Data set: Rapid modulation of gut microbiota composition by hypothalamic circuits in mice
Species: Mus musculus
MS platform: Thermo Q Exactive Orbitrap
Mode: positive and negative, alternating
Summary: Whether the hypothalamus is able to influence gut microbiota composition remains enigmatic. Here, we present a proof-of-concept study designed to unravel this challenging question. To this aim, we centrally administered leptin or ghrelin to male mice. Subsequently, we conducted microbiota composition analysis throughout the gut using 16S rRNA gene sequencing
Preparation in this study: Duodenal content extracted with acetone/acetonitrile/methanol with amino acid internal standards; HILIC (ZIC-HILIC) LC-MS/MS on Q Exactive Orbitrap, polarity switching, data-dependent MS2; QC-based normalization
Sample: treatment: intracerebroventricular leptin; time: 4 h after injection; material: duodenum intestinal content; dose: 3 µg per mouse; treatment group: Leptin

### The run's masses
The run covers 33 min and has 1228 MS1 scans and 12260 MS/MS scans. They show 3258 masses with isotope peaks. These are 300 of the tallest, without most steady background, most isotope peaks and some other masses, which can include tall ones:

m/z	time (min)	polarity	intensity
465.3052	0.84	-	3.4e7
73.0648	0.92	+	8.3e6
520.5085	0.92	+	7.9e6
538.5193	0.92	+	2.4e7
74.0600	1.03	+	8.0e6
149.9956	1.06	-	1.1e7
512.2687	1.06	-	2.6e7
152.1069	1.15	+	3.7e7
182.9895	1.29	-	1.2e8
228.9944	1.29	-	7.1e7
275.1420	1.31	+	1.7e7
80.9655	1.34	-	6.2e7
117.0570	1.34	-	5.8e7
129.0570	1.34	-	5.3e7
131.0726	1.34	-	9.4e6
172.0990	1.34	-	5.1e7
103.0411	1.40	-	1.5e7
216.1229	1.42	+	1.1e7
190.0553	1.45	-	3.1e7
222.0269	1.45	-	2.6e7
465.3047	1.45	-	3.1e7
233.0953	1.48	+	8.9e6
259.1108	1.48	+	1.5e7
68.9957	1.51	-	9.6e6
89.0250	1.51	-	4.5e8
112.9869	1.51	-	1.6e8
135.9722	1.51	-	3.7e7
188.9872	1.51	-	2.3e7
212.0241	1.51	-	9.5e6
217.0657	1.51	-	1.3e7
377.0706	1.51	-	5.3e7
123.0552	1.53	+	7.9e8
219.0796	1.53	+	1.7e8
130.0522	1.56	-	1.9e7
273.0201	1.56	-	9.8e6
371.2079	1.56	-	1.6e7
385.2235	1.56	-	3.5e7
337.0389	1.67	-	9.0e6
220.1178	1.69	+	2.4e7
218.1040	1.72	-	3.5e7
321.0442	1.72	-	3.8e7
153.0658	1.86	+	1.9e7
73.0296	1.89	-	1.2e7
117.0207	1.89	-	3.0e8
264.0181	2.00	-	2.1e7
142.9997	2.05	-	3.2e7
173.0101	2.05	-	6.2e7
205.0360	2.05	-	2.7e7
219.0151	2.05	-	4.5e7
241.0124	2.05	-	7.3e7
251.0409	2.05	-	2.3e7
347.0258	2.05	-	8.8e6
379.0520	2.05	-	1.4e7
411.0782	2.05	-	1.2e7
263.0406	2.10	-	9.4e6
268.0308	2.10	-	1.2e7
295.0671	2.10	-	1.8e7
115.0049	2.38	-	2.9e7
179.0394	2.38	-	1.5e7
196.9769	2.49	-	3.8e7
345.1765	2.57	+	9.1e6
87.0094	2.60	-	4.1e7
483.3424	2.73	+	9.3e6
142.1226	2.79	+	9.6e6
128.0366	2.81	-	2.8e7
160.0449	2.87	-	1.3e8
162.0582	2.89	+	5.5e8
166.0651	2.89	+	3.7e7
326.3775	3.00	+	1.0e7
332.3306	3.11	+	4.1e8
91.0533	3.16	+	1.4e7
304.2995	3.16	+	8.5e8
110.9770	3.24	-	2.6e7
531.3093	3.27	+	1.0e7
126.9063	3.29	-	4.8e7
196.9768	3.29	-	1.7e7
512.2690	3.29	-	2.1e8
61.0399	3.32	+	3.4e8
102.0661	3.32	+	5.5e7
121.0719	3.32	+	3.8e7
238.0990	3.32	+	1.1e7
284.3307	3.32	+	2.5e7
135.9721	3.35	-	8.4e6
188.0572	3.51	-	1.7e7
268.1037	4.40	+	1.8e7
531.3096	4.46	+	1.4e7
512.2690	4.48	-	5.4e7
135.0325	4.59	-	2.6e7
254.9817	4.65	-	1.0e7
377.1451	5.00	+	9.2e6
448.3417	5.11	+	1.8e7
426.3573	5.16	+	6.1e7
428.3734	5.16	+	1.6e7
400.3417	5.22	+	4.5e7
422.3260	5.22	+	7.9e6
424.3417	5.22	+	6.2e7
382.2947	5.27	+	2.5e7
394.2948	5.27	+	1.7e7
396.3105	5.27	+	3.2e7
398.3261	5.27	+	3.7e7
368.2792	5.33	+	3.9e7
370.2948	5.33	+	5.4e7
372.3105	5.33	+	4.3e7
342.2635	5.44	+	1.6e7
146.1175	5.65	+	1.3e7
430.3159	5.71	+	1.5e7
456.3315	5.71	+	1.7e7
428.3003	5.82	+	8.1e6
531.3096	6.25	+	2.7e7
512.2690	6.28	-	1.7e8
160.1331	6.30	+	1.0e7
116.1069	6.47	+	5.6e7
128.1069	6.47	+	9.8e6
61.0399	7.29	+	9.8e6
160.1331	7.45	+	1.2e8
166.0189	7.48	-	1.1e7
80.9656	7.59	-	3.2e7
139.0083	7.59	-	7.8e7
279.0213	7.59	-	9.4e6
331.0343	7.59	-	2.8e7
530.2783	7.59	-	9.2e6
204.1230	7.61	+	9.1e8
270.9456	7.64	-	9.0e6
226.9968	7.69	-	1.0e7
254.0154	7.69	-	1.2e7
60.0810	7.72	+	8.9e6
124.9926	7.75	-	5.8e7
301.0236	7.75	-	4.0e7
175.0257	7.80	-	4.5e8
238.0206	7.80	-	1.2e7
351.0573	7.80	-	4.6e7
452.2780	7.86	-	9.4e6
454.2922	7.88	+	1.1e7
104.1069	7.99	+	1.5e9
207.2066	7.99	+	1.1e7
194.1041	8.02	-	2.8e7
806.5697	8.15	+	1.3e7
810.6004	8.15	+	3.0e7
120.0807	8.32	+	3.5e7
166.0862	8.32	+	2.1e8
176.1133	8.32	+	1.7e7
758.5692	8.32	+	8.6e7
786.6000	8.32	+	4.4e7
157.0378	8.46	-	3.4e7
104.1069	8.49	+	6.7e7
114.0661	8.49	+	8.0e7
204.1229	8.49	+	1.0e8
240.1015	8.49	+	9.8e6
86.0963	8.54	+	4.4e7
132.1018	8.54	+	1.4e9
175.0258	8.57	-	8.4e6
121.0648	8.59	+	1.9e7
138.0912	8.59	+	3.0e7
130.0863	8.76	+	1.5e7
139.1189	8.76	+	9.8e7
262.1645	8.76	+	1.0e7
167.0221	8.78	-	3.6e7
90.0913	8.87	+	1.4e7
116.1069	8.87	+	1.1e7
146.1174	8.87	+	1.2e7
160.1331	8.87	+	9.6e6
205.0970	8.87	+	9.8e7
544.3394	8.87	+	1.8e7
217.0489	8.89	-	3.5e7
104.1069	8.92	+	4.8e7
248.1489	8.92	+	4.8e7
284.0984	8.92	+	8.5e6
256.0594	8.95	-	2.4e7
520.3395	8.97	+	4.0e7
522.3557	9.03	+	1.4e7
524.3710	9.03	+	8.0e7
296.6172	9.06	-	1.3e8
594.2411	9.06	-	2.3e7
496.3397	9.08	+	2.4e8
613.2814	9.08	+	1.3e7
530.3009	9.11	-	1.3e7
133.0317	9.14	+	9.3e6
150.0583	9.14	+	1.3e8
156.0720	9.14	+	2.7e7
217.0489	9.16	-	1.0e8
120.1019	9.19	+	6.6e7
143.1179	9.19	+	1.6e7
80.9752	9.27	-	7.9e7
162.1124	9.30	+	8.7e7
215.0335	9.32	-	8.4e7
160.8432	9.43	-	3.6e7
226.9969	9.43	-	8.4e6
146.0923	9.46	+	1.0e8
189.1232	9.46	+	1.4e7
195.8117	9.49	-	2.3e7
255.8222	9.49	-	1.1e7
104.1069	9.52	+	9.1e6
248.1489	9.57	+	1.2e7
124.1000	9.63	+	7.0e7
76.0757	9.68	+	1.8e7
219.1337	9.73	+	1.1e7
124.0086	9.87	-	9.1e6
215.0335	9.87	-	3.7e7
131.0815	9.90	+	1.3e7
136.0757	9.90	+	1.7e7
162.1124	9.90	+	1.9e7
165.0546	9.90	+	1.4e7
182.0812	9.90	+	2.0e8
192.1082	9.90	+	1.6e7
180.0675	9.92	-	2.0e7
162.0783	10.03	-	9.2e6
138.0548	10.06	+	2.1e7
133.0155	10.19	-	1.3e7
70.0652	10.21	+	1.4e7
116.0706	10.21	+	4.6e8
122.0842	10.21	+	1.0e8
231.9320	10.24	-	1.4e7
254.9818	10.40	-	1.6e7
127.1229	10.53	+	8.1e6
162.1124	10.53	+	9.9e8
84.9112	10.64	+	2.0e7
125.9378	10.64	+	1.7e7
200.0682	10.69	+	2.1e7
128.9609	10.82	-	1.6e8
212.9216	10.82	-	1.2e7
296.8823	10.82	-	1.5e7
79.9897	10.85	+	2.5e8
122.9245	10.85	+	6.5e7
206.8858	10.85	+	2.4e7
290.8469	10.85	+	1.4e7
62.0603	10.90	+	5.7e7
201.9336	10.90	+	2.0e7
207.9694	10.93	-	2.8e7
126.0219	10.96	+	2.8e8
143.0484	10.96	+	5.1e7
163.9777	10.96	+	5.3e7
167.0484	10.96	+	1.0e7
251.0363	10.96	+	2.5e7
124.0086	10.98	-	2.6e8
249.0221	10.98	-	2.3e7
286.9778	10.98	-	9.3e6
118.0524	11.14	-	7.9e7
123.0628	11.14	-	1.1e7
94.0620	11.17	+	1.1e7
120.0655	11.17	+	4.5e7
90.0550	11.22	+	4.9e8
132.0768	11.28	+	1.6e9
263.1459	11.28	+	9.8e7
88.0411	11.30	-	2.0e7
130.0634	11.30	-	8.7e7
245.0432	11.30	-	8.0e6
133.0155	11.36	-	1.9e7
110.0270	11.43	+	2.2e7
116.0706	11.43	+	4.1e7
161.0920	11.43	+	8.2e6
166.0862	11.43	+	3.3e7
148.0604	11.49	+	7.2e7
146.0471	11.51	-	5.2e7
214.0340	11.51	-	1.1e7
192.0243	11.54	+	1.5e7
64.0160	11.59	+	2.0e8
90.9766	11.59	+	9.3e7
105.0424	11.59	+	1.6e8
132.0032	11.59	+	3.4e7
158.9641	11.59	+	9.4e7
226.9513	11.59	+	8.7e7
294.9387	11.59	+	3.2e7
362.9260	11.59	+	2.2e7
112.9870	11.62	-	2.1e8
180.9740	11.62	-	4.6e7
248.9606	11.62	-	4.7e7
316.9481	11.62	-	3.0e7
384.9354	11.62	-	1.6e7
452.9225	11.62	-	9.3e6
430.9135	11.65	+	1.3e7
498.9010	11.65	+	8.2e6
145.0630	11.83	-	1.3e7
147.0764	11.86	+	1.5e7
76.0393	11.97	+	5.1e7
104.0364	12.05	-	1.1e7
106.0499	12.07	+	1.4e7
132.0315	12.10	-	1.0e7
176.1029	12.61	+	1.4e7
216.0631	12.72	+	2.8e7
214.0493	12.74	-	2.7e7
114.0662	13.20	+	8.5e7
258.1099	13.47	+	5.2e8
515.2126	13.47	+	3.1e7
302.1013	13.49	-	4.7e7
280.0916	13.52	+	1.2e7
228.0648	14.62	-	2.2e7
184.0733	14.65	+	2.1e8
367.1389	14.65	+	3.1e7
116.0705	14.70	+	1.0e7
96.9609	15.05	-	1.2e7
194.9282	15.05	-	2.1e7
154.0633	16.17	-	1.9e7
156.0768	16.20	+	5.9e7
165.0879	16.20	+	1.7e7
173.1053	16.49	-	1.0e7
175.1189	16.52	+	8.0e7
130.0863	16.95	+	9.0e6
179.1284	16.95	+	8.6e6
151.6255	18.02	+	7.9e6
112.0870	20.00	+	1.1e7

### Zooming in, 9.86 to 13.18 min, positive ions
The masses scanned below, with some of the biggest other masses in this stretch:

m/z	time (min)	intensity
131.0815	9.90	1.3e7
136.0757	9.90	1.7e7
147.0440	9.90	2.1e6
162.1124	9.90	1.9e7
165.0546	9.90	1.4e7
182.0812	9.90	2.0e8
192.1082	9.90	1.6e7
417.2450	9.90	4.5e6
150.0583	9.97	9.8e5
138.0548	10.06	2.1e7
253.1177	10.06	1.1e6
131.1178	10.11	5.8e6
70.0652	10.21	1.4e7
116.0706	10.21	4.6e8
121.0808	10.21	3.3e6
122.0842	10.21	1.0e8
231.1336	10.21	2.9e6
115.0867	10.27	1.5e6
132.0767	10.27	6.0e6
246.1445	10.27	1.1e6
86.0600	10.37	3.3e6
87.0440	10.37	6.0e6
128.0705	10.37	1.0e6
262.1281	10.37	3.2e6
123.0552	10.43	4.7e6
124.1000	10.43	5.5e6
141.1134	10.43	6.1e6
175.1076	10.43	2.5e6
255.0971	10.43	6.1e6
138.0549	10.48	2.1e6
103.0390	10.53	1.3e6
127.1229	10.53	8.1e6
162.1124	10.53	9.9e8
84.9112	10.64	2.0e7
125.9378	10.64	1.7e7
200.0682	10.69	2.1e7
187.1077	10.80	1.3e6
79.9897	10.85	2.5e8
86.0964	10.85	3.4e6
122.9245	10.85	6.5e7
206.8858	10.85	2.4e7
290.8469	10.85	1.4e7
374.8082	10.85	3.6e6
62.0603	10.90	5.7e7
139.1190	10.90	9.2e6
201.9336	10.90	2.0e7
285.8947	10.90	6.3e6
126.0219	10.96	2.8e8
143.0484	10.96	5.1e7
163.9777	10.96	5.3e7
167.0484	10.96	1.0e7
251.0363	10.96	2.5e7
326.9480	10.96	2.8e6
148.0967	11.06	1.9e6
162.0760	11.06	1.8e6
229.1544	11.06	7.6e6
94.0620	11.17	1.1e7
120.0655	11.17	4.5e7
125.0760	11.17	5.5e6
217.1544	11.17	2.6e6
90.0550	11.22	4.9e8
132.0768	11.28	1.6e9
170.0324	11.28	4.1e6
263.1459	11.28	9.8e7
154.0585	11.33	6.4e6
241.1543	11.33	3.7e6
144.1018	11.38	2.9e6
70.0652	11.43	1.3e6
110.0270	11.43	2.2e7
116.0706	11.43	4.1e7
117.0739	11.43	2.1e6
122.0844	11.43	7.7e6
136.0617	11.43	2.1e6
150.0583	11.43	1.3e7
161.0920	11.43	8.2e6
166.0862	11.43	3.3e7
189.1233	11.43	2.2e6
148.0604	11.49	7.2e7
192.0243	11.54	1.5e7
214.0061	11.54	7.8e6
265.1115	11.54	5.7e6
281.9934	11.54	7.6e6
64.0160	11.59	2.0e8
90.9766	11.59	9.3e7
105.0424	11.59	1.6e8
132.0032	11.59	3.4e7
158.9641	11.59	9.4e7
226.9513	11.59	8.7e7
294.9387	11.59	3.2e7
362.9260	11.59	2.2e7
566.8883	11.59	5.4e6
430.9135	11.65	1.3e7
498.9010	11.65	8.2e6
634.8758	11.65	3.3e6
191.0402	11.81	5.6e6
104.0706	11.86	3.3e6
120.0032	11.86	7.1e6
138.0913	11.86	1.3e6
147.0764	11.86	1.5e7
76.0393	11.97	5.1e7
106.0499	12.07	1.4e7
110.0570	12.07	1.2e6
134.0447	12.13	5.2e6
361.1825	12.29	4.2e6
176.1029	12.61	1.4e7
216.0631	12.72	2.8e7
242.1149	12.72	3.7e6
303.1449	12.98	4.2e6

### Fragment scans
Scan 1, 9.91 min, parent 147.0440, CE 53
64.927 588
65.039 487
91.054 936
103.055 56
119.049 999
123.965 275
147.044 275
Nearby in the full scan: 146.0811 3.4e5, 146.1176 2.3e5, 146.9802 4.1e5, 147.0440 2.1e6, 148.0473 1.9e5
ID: Composition C9H7O2+; not identified further. May be an in-source fragment. Confidence 1.00.
Assigned peaks: 65.039 C5H5+ (loss of C4H2O2); 91.054 C7H7+ (loss of C2O2); 103.055 C8H7+ (loss of CO2); 119.049 C8H7O+ (loss of CO); 147.044 C9H7O2+ (precursor)

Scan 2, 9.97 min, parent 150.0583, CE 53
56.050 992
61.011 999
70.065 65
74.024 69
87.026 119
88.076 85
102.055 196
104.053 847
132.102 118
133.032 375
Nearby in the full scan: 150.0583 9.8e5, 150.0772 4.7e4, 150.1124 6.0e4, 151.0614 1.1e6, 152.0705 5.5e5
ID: Neutral formula C5H11NO2S ([M+H]+); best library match Methionine, SMILES CSCCC(N)C(=O)O. Class: Organic acids and derivatives > Carboxylic acids and derivatives.
Assigned peaks: 56.050 C3H6N+ (loss of C2H6O2S); 61.011 C2H5S+ (loss of C3H7NO2); 70.065 C4H8N+ (loss of CH4O2S); 87.026 C4H7S+ (loss of CH5NO2); 102.055 C4H8NO2+ (loss of CH4S); 104.053 C4H10NS+ (loss of CH2O2); 133.032 C5H9O2S+ (loss of NH3)

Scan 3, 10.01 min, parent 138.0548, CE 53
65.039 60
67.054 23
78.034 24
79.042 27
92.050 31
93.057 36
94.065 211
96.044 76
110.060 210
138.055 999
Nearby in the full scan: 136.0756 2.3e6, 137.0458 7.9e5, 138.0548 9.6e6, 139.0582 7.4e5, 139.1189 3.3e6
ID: Composition C7H8NO2+; not identified further. Confidence 1.00. Likely class: Pyridines and derivatives.
Assigned peaks: 65.039 C5H5+ (loss of C2H3NO2); 67.054 C5H7+ (loss of C2HNO2); 78.034 C5H4N+ (loss of C2H4O2); 79.042 C5H5N+•; 92.050 C6H6N+ (loss of CH2O2); 93.057 C6H7N+•; 94.065 C6H8N+ (loss of CO2); 96.044 C5H6NO+ (loss of C2H2O); 110.060 C6H8NO+ (loss of CO); 138.055 C7H8NO2+ (precursor)

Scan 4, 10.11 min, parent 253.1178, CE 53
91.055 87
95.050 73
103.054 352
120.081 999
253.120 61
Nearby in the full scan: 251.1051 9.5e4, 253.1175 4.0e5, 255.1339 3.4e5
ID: [M+H]+ of C12H16N2O4; probably H-Phe-Ser-OH, NC(Cc1ccccc1)C(=O)NC(CO)C(=O)O or a near isomer. Confidence 0.73. Likely class: Carboxylic acids and derivatives.
Assigned peaks: 91.055 C7H7+; 95.050 C6H7O+; 103.054 C8H7+; 120.081 C8H10N+; 253.120 C12H17N2O4+ (precursor)

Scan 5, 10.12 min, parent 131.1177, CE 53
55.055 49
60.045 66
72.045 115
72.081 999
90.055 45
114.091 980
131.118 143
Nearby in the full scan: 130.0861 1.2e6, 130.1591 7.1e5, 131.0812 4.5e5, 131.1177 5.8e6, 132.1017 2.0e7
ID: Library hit: N-acetylputrescine; C6H14N2O; [M+H]+; NCCCCNC(C)=O. Class: Carboximidic acids and derivatives.
Assigned peaks: 55.055 C4H7+ (loss of C2H8N2O); 60.045 C2H6NO+ (loss of C4H9N); 72.045 C3H6NO+ (loss of C3H9N); 72.081 C4H10N+ (loss of C2H5NO); 114.091 C6H12NO+ (loss of NH3); 131.118 C6H15N2O+ (precursor)

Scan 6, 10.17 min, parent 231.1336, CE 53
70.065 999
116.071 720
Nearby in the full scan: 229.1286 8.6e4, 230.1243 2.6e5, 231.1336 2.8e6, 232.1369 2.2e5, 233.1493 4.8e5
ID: Composition C10H19N2O4+; not identified further. Confidence 0.99. Likely class: Carboxylic acids and derivatives.
Assigned peaks: 70.065 C4H8N+; 116.071 C5H10NO2+

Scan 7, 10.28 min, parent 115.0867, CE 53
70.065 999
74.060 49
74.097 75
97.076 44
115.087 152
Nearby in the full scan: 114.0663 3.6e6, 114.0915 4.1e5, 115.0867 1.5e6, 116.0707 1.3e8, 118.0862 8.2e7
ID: Likely formula C5H10N2O ([M+H]+, ion C5H11N2O+). Confidence 0.95.
Possible structures (probability): prolinamide, NC(=O)C1CCCN1 as [M+H]+: 11%; Ornithine, NCCCC(N)C(=O)O as [M+H-H2O]+: 11%; 3-aminopiperidin-2-one, NC1CCCNC1=O as [M+H]+: 9%; not listed: 69%
Assigned peaks: 70.065 C4H8N+ (loss of CH3NO); 74.060 C3H8NO+ (loss of C2H3N); 97.076 C5H9N2+ (loss of H2O); 115.087 C5H11N2O+ (precursor)

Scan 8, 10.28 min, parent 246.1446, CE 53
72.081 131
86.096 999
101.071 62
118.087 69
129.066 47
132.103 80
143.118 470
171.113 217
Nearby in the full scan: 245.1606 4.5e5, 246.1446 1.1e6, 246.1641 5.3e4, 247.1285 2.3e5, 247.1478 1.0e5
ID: Likely formula C10H19N3O4 ([M+H]+, ion C10H20N3O4+). Confidence 0.98. Likely class: Carboxylic acids and derivatives.
Possible structures for C10H19N3O4 [M+H]+ (probability): Gly-Leu-Gly, CC(C)CC(NC(=O)CN)C(=O)NCC(=O)O: 33%; not listed: 67%
Assigned peaks: 72.081 C4H10N+; 86.096 C5H12N+; 101.071 C4H9N2O+; 118.087 C5H12NO2+; 129.066 C5H9N2O2+; 132.103 C6H14NO2+; 143.118 C7H15N2O+; 171.113 C8H15N2O2+ (loss of C2H5NO2)

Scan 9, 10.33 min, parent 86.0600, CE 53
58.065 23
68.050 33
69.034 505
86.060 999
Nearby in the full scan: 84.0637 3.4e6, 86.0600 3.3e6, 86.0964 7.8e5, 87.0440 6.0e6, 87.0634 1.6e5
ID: Composition C4H8NO+; not identified further. Confidence 1.00.
Assigned peaks: 58.065 C3H8N+ (loss of CO); 68.050 C4H6N+ (loss of H2O); 69.034 C4H5O+ (loss of NH3); 86.060 C4H8NO+ (precursor)

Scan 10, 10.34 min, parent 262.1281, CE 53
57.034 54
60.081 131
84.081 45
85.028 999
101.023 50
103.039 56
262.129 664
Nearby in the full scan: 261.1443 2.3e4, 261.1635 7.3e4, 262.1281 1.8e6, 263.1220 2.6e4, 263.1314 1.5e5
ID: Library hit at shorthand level: CAR 4:1;O2 | C11H19NO6 | [M+H]+. Class: acylcarnitine.
Assigned peaks: 57.034 C3H5O+; 60.081 C3H10N+; 85.028 C4H5O2+; 101.023 C4H5O3+; 103.039 C4H7O3+; 262.129 C11H20NO6+ (precursor)

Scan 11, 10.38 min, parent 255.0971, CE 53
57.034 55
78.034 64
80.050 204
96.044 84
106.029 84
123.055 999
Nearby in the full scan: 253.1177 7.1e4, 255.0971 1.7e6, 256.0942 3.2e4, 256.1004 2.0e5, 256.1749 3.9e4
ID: [M]+, C11H15N2O5, NC(=O)c1ccc[n+](C2OC(CO)C(O)C2O)c1, Nicotinamide riboside [level 2]. Compound class: Organooxygen compounds.
Assigned peaks: 57.034 C3H5O+; 78.034 C5H4N+; 80.050 C5H6N+; 96.044 C5H6NO+; 106.029 C6H4NO+; 123.055 C6H7N2O+

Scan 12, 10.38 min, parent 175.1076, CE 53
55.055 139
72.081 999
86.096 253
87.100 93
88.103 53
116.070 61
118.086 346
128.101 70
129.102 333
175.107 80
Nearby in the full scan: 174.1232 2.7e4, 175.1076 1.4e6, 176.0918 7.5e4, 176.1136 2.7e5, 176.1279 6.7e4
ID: [M+H]+ of C7H14N2O3; probably Gly-Val, CC(C)C(NC(=O)CN)C(=O)O or a near isomer. Confidence 0.78.
Assigned peaks: 55.055 C4H7+; 72.081 C4H10N+; 86.096 C5H12N+ (loss of C2H3NO3); 116.070 C5H10NO2+ (loss of C2H5NO); 118.086 C5H12NO2+ (loss of C2H3NO); 129.102 C6H13N2O+ (loss of CH2O2); 175.107 C7H15N2O3+ (precursor)

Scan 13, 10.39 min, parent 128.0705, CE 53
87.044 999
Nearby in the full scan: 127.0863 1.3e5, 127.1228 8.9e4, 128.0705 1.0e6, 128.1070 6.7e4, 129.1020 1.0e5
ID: Composition C6H10NO2+; not identified further. Confidence 1.00.
Assigned peaks: 87.044 C4H7O2+ (loss of C2H3N)

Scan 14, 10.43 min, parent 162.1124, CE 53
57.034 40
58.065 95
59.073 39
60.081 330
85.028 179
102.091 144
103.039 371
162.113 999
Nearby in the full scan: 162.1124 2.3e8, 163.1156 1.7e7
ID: Composition C7H16NO3+; not identified further. Confidence 1.00.
Assigned peaks: 57.034 C3H5O+; 58.065 C3H8N+; 60.081 C3H10N+; 85.028 C4H5O2+; 102.091 C5H12NO+ (loss of C2H4O2); 103.039 C4H7O3+ (loss of C3H9N); 162.113 C7H16NO3+ (precursor)

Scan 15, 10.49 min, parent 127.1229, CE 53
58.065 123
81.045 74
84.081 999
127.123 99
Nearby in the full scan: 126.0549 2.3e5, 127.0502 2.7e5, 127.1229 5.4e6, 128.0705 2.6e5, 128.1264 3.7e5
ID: Likely formula C7H14N2 ([M+H]+, ion C7H15N2+). Confidence 0.72.
Assigned peaks: 58.065 C3H8N+ (loss of C4H7N); 84.081 C5H10N+ (loss of C2H5N); 127.123 C7H15N2+ (precursor)

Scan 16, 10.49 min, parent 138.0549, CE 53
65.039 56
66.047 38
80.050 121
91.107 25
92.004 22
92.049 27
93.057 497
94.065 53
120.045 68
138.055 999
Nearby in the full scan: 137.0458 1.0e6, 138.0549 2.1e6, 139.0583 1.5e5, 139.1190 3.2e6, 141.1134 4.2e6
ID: Composition C7H8NO2+; not identified further. Confidence 1.00. Likely class: Pyridines and derivatives.
Assigned peaks: 65.039 C5H5+ (loss of C2H3NO2); 80.050 C5H6N+ (loss of C2H2O2); 92.049 C6H6N+ (loss of CH2O2); 93.057 C6H7N+•; 94.065 C6H8N+ (loss of CO2); 120.045 C7H6NO+ (loss of H2O); 138.055 C7H8NO2+ (precursor)

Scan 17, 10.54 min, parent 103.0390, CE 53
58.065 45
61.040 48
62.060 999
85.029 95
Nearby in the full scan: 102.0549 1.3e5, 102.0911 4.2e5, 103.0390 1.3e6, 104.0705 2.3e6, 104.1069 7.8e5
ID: Appears at about the same time as scan 14, whose fragments include this mass, so it may be a piece formed before the scan. Going by this scan only: Likely formula C4H6O3 ([M+H]+, ion C4H7O3+). Much of the strong signal is not assigned to this ion.

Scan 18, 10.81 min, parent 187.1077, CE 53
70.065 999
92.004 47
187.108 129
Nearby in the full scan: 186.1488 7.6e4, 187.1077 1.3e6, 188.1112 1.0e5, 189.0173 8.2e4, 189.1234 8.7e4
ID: Composition C8H15N2O3+; not identified further. Confidence 0.91.
Possible structures for C8H14N2O3 [M+H]+ (probability): Alanyl-proline, CC(N)C(=O)N1CCCC1C(=O)O: 11%; Methyl prolylglycinate, COC(=O)CNC(=O)C1CCCN1: 5%; not listed: 84%
Assigned peaks: 70.065 C4H8N+; 187.108 C8H15N2O3+ (precursor)

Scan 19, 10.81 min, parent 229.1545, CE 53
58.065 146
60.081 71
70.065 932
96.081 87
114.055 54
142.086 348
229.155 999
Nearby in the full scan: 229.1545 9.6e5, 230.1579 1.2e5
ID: Composition C11H21N2O3+; not identified further. Confidence 0.99. Likely class: Carboxylic acids and derivatives.
Assigned peaks: 58.065 C3H8N+; 60.081 C3H10N+; 70.065 C4H8N+; 96.081 C6H10N+; 114.055 C5H8NO2+; 142.086 C7H12NO2+ (loss of C4H9NO); 229.155 C11H21N2O3+ (precursor)

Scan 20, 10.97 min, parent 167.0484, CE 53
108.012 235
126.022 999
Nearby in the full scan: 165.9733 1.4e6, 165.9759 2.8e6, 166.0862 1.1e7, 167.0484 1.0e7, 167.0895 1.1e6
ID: Composition C4H11N2O3S+; not identified further. Confidence 0.99. Likely class: Organic sulfonic acids and derivatives.
Assigned peaks: 108.012 C2H6NO2S+ (loss of C2H5NO); 126.022 C2H8NO3S+ (loss of C2H3N)

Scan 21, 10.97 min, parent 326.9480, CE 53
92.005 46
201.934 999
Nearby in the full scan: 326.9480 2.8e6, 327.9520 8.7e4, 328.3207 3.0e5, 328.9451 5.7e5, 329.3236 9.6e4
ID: Reads as inorganic or metal-containing ion. Confidence 0.65.

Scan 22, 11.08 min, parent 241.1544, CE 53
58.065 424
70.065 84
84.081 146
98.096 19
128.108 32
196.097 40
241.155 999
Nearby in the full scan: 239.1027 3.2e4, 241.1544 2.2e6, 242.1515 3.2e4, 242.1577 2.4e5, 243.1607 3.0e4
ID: Composition C12H21N2O3+; not identified further. Confidence 1.00. Likely class: Carboxylic acids and derivatives.
Assigned peaks: 58.065 C3H8N+; 70.065 C4H8N+; 84.081 C5H10N+; 98.096 C6H12N+; 128.108 C7H14NO+; 196.097 C10H14NO3+ (loss of C2H7N); 241.155 C12H21N2O3+ (precursor)

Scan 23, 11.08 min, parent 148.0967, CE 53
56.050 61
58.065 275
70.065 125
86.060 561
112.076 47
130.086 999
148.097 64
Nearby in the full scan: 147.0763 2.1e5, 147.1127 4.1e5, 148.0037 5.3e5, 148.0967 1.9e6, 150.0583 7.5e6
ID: Composition C6H14NO3+; not identified further. Confidence 1.00.
Assigned peaks: 56.050 C3H6N+ (loss of C3H8O3); 58.065 C3H8N+ (loss of C3H6O3); 70.065 C4H8N+ (loss of C2H6O3); 86.060 C4H8NO+ (loss of C2H6O2); 112.076 C6H10NO+ (loss of 2 H2O); 130.086 C6H12NO2+ (loss of H2O); 148.097 C6H14NO3+ (precursor)

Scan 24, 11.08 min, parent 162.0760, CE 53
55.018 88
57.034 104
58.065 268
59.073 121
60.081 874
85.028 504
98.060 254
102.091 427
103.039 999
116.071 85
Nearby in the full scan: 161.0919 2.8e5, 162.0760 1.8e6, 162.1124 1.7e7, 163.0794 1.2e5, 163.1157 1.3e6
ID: Composition C6H12NO4+; not identified further. Confidence 1.00.
Possible structures for C6H11NO4 [M+H]+ (probability): 3-aminoadipic acid, NC(CCC(=O)O)CC(=O)O: 5%; Aminoadipate, NC(CCCC(=O)O)C(=O)O: 4%; 6-amino-4-hydroxy-6-oxohexanoic acid, NC(=O)CC(O)CCC(=O)O: 4%; not listed: 87%
Assigned peaks: 55.018 C3H3O+; 57.034 C3H5O+; 58.065 C3H8N+; 60.081 C3H10N+; 85.028 C4H5O2+ (loss of C2H7NO2); 98.060 C5H8NO+ (loss of CH2O2 + H2O); 103.039 C4H7O3+ (loss of C2H5NO); 116.071 C5H10NO2+ (loss of CH2O2)

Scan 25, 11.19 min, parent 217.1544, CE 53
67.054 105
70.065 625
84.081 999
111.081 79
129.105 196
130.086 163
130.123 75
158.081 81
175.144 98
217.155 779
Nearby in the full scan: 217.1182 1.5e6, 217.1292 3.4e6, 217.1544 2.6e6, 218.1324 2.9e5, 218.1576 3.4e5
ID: Likely formula C10H20N2O3 ([M+H]+, ion C10H21N2O3+). Confidence 0.97.
Possible structures for C10H20N2O3 [M+H]+ (probability): N2-acetyl,N6,N6-dimethyllysine, CC(=O)NC(CCCCN(C)C)C(=O)O: 48%; not listed: 52%
Assigned peaks: 67.054 C5H7+; 70.065 C4H8N+; 84.081 C5H10N+; 111.081 C7H11O+; 130.086 C6H12NO2+ (loss of C4H9NO); 130.123 C7H16NO+ (loss of C3H5NO2); 158.081 C7H12NO3+ (loss of C3H9N); 175.144 C8H19N2O2+ (loss of C2H2O); 217.155 C10H21N2O3+ (precursor)

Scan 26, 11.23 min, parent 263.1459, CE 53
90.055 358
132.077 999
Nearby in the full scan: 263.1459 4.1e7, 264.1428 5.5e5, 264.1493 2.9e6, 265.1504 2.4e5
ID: Composition C8H19N6O4+; not identified further. Confidence 1.00. Likely class: Carboxylic acids and derivatives.
Assigned peaks: 90.055 C3H8NO2+; 132.077 C4H10N3O2+

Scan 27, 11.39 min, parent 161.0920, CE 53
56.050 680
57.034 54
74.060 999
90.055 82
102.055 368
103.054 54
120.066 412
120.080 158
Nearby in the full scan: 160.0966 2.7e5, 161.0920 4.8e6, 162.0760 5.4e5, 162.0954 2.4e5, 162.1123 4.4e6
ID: Composition C6H13N2O3+; not identified further. Confidence 1.00.
Assigned peaks: 56.050 C3H6N+; 57.034 C3H5O+; 74.060 C3H8NO+ (loss of C3H5NO2); 90.055 C3H8NO2+ (loss of C3H5NO); 102.055 C4H8NO2+ (loss of C2H5NO); 120.066 C4H10NO3+ (loss of C2H3N)

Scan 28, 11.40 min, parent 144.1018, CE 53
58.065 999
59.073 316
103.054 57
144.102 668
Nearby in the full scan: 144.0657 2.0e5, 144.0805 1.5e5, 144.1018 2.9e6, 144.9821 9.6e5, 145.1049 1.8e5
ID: Composition C7H14NO2+; not identified further. Confidence 1.00.
Assigned peaks: 58.065 C3H8N+ (loss of C4H6O2); 144.102 C7H14NO2+ (precursor)

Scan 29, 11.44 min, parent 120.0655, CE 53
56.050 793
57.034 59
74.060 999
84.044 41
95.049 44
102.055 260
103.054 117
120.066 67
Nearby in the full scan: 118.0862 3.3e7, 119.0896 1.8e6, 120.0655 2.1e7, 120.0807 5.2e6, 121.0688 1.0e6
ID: Composition C4H10NO3+; not identified further. Confidence 1.00. Likely class: Carboxylic acids and derivatives.
Assigned peaks: 56.050 C3H6N+ (loss of CH2O2 + H2O); 57.034 C3H5O+ (loss of CH5NO2); 74.060 C3H8NO+ (loss of CH2O2); 84.044 C4H6NO+ (loss of 2 H2O); 102.055 C4H8NO2+ (loss of H2O); 120.066 C4H10NO3+ (precursor)

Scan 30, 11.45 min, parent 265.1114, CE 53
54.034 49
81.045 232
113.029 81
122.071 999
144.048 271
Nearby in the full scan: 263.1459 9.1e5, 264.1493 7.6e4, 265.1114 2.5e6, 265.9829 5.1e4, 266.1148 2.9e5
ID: Level 2: Thiamine | C12H17N4OS | [M]+ | C(CO)c1sc[n+](Cc2cnc(C)[nH]c2=N)c1C.
Assigned peaks: 54.034 C3H4N+; 81.045 C4H5N2+; 122.071 C6H8N3+; 144.048 C6H10NOS+

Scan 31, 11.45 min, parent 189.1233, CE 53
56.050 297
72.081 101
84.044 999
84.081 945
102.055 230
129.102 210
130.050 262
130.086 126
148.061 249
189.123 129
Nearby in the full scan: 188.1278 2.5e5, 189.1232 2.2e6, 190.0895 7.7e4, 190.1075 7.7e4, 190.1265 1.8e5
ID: Likely formula C8H16N2O3 ([M+H]+, ion C8H17N2O3+). Confidence 0.80. Likely class: Carboxylic acids and derivatives.
Possible structures for C8H16N2O3 [M+H]+ (probability): N-alpha-acetyllysine, CC(=O)NC(CCCCN)C(=O)O: 22%; not listed: 78%
Assigned peaks: 56.050 C3H6N+; 72.081 C4H10N+; 84.044 C4H6NO+; 84.081 C5H10N+; 102.055 C4H8NO2+ (loss of C4H9NO); 129.102 C6H13N2O+ (loss of C2H4O2); 130.050 C5H8NO3+ (loss of C3H9N); 130.086 C6H12NO2+ (loss of C2H5NO); 189.123 C8H17N2O3+ (precursor)

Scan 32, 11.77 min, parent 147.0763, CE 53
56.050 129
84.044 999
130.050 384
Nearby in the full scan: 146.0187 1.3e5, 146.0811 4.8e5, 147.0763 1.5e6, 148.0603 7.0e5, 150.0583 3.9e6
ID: [M+H]+, C5H10N2O3, N=C(O)CCC(N)C(=O)O, Glutamine [level 2].
Assigned peaks: 56.050 C3H6N+ (loss of C2H5NO3); 84.044 C4H6NO+ (loss of CH5NO2); 130.050 C5H8NO3+ (loss of NH3)

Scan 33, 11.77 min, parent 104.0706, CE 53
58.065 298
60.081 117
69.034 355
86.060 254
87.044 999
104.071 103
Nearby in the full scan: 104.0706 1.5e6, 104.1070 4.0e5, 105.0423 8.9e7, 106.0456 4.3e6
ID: [M+H]+, C4H9NO2, NCCCC(=O)O, gamma-Aminobutyric acid [level 2] The isomer 3-aminoisobutanoic acid (CC(CN)C(=O)O) fits about as well.
Assigned peaks: 60.081 C3H10N+ (loss of CO2); 69.034 C4H5O+ (loss of H2O + NH3); 86.060 C4H8NO+ (loss of H2O); 87.044 C4H7O2+ (loss of NH3); 104.071 C4H10NO2+ (precursor)

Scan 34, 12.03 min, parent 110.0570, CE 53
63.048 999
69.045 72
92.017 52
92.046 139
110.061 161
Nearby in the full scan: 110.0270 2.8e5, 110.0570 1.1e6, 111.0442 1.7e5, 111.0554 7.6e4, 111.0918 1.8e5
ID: Neutral losses: H2O to 92.046. Low-mass fragments fit 69.045 C3H5N2+.

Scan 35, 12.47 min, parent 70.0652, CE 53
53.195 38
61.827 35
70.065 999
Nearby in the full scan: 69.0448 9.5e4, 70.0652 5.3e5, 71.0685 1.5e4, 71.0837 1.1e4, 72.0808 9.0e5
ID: Composition C4H8N+; not identified further. May be an in-source fragment.

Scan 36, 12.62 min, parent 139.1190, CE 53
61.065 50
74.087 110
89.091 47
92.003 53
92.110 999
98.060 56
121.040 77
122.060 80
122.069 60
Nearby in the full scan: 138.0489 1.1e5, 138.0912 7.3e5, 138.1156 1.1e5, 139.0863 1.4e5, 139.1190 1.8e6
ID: No annotation.

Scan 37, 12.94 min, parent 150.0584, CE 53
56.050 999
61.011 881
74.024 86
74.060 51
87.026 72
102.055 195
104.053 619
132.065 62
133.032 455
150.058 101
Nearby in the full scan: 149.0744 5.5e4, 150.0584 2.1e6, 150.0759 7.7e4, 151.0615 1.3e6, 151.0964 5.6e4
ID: C5H11NO2S, seen as [M+H]+. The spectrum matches Methionine, CSCCC(N)C(=O)O (MSI level 2).
Assigned peaks: 56.050 C3H6N+ (loss of C2H6O2S); 61.011 C2H5S+ (loss of C3H7NO2); 74.024 C2H4NO2+ (loss of C3H8S); 74.060 C3H8NO+ (loss of C2H4OS); 87.026 C4H7S+ (loss of CH5NO2); 102.055 C4H8NO2+ (loss of CH4S); 104.053 C4H10NS+ (loss of CH2O2); 133.032 C5H9O2S+ (loss of NH3); 150.058 C5H12NO2S+ (precursor)

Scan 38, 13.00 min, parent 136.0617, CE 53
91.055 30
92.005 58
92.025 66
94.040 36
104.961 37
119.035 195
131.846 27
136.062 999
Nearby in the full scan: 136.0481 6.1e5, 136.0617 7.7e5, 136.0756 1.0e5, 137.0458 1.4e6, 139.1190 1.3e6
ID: Composition C5H6N5+; not identified further. Confidence 1.00.
Assigned peaks: 92.025 C4H2N3+ (loss of CH4N2); 94.040 C4H4N3+ (loss of CH2N2); 119.035 C5H3N4+ (loss of NH3); 136.062 C5H6N5+ (precursor)

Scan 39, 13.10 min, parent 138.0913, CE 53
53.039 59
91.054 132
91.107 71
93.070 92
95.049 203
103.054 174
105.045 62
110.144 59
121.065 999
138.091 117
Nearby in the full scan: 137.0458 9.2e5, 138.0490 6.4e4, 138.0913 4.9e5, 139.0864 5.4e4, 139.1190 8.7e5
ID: Composition C8H12NO+; not identified further. Confidence 1.00. Likely class: Benzene and substituted derivatives.
Assigned peaks: 53.039 C4H5+ (loss of C4H7NO); 91.054 C7H7+ (loss of CH5NO); 93.070 C7H9+ (loss of CH3NO); 95.049 C6H7O+ (loss of C2H5N); 103.054 C8H7+ (loss of H2O + NH3); 121.065 C8H9O+ (loss of NH3); 138.091 C8H12NO+ (precursor)

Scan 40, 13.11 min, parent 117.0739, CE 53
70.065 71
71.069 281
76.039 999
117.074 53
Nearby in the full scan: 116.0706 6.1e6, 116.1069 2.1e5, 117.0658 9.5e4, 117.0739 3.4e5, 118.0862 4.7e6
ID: Likely formula C5H9NO2 ([M+H]+, ion C5H10NO2+). Confidence 0.71. Likely class: Carboxylic acids and derivatives. What was isolated is the M+1 isotope of that ion.

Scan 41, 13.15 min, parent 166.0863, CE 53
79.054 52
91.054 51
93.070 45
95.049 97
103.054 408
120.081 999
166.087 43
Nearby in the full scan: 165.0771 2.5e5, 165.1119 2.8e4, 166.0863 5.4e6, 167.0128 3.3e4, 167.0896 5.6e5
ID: Putatively Phenylalanine (C9H11NO2, [M+H]+): NC(Cc1ccccc1)C(=O)O.
Assigned peaks: 79.054 C6H7+ (loss of C3H5NO2); 91.054 C7H7+ benzyl/tropylium; 93.070 C7H9+ (loss of C2H3NO2); 95.049 C6H7O+ (loss of C3H5NO); 103.054 C8H7+ (loss of CH5NO2); 120.081 C8H10N+ phenylalanine immonium; 166.087 C9H12NO2+ (precursor)

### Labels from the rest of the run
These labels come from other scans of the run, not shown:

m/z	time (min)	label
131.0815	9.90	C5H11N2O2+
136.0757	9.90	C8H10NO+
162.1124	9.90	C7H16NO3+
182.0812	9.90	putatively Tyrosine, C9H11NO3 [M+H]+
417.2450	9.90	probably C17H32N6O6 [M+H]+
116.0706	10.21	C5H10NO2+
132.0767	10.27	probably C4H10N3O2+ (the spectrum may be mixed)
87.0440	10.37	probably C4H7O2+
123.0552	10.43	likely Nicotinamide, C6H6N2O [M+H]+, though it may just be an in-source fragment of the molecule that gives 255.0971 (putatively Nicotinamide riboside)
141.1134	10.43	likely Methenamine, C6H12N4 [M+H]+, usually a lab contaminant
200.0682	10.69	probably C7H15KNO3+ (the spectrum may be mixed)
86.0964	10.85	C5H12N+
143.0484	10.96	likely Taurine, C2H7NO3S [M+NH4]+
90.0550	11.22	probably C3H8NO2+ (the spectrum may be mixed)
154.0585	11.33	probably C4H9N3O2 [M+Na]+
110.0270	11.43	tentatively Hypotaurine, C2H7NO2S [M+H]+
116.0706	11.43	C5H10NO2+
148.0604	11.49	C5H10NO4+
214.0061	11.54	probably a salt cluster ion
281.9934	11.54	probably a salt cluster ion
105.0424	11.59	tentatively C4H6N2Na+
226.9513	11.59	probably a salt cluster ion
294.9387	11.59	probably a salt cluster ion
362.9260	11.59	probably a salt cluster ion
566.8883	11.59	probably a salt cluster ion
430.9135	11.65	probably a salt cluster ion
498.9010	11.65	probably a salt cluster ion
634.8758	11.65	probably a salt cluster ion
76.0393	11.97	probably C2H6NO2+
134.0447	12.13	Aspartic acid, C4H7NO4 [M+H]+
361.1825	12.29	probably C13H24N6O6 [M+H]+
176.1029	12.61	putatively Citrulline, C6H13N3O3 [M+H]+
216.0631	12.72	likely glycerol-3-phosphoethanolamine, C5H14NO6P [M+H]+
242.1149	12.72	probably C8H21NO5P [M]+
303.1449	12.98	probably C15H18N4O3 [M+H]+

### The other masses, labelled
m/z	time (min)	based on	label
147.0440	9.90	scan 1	C9H7O2+
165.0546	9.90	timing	probably [M+H-NH3]+ of the molecule that gives 182.0812 (putatively Tyrosine)
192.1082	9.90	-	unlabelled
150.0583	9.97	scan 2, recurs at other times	putatively Methionine, C5H11NO2S [M+H]+ (perhaps background, or a peak's tail)
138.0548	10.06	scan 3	C7H8NO2+
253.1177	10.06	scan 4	likely H-Phe-Ser-OH or an isomer, C12H16N2O4 [M+H]+
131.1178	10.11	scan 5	putatively N-acetylputrescine, C6H14N2O [M+H]+
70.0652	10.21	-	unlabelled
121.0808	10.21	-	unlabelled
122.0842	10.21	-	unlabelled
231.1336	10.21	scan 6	C10H19N2O4+
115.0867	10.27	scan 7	probably C5H10N2O [M+H]+
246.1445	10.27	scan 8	probably C10H19N3O4 [M+H]+
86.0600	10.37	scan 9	C4H8NO+
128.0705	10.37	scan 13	C6H10NO2+
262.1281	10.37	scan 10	putatively CAR 4:1;O2, C11H19NO6 [M+H]+
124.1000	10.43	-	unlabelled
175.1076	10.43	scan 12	likely Gly-Val or an isomer, C7H14N2O3 [M+H]+
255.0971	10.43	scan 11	putatively Nicotinamide riboside, C11H15N2O5 [M]+
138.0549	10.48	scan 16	C7H8NO2+
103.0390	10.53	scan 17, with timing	C4H7O3+, probably an in-source fragment of the molecule that gives 162.1124 (C7H16NO3+)
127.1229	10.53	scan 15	probably C7H14N2 [M+H]+
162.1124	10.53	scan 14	C7H16NO3+
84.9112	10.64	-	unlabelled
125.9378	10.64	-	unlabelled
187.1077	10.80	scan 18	C8H15N2O3+
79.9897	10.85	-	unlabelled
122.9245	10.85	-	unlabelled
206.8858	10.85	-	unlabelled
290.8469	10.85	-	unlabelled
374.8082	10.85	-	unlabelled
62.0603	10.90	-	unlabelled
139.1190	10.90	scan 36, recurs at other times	unlabelled (perhaps background, or a peak's tail)
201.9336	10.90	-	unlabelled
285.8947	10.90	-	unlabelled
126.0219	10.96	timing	probably [M+H]+ of the molecule that gives 143.0484 (likely Taurine)
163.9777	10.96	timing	probably [M+K]+ of the molecule that gives 143.0484 (likely Taurine)
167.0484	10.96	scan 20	C4H11N2O3S+
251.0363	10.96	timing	probably [2M+H]+ of the molecule that gives 143.0484 (likely Taurine)
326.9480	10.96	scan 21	probably an inorganic or metal-containing ion
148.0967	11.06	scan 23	C6H14NO3+
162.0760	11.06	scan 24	C6H12NO4+
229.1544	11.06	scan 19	C11H21N2O3+
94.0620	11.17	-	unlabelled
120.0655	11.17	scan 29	C4H10NO3+
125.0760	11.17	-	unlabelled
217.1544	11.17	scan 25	probably C10H20N2O3 [M+H]+
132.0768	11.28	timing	probably [M+H]+ of the molecule that gives 154.0585 (C4H9N3O2)
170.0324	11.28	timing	probably [M+K]+ of the molecule that gives 154.0585 (C4H9N3O2)
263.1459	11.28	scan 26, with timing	probably [2M+H]+ of the molecule that gives 154.0585 (C4H9N3O2)
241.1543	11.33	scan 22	C12H21N2O3+
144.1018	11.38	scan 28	C7H14NO2+
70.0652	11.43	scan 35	probably C4H8N+
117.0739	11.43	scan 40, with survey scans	probably an isotope peak of 116.0706
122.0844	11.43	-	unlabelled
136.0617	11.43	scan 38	C5H6N5+
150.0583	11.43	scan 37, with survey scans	probably an isotope peak of 148.0604, and not the ion that its scan alone suggests
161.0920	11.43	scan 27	C6H13N2O3+
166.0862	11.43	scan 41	putatively Phenylalanine, C9H11NO2 [M+H]+
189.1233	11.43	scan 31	probably C8H16N2O3 [M+H]+
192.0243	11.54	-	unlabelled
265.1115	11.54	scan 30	putatively Thiamine, C12H17N4OS [M]+
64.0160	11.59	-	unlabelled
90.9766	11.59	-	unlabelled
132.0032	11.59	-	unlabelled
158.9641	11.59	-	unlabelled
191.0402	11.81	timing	probably [M+2Na-H]+ of the molecule that gives 147.0764 (putatively Glutamine)
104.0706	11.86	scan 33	putatively gamma-Aminobutyric acid or an isomer, C4H9NO2 [M+H]+
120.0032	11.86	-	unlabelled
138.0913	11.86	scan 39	C8H12NO+
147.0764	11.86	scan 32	putatively Glutamine, C5H10N2O3 [M+H]+
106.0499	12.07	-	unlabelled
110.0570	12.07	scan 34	unlabelled

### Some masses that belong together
- At 9.90 min, 2 masses probably come from one molecule, putatively Tyrosine (C9H11NO3): 182.0812 [M+H]+ and 165.0546 [M+H-NH3]+.
- At 10.96 min, 4 masses probably come from one molecule, likely Taurine (C2H7NO3S): 143.0484 [M+NH4]+, 126.0219 [M+H]+, 163.9777 [M+K]+ and 251.0363 [2M+H]+.
- At 11.33 min, 4 masses probably come from one molecule, C4H9N3O2: 154.0585 [M+Na]+, 132.0768 [M+H]+, 170.0324 [M+K]+ and 263.1459 [2M+H]+.
- At 11.86 min, 2 masses probably come from one molecule, putatively Glutamine (C5H10N2O3): 147.0764 [M+H]+ and 191.0402 [M+2Na-H]+.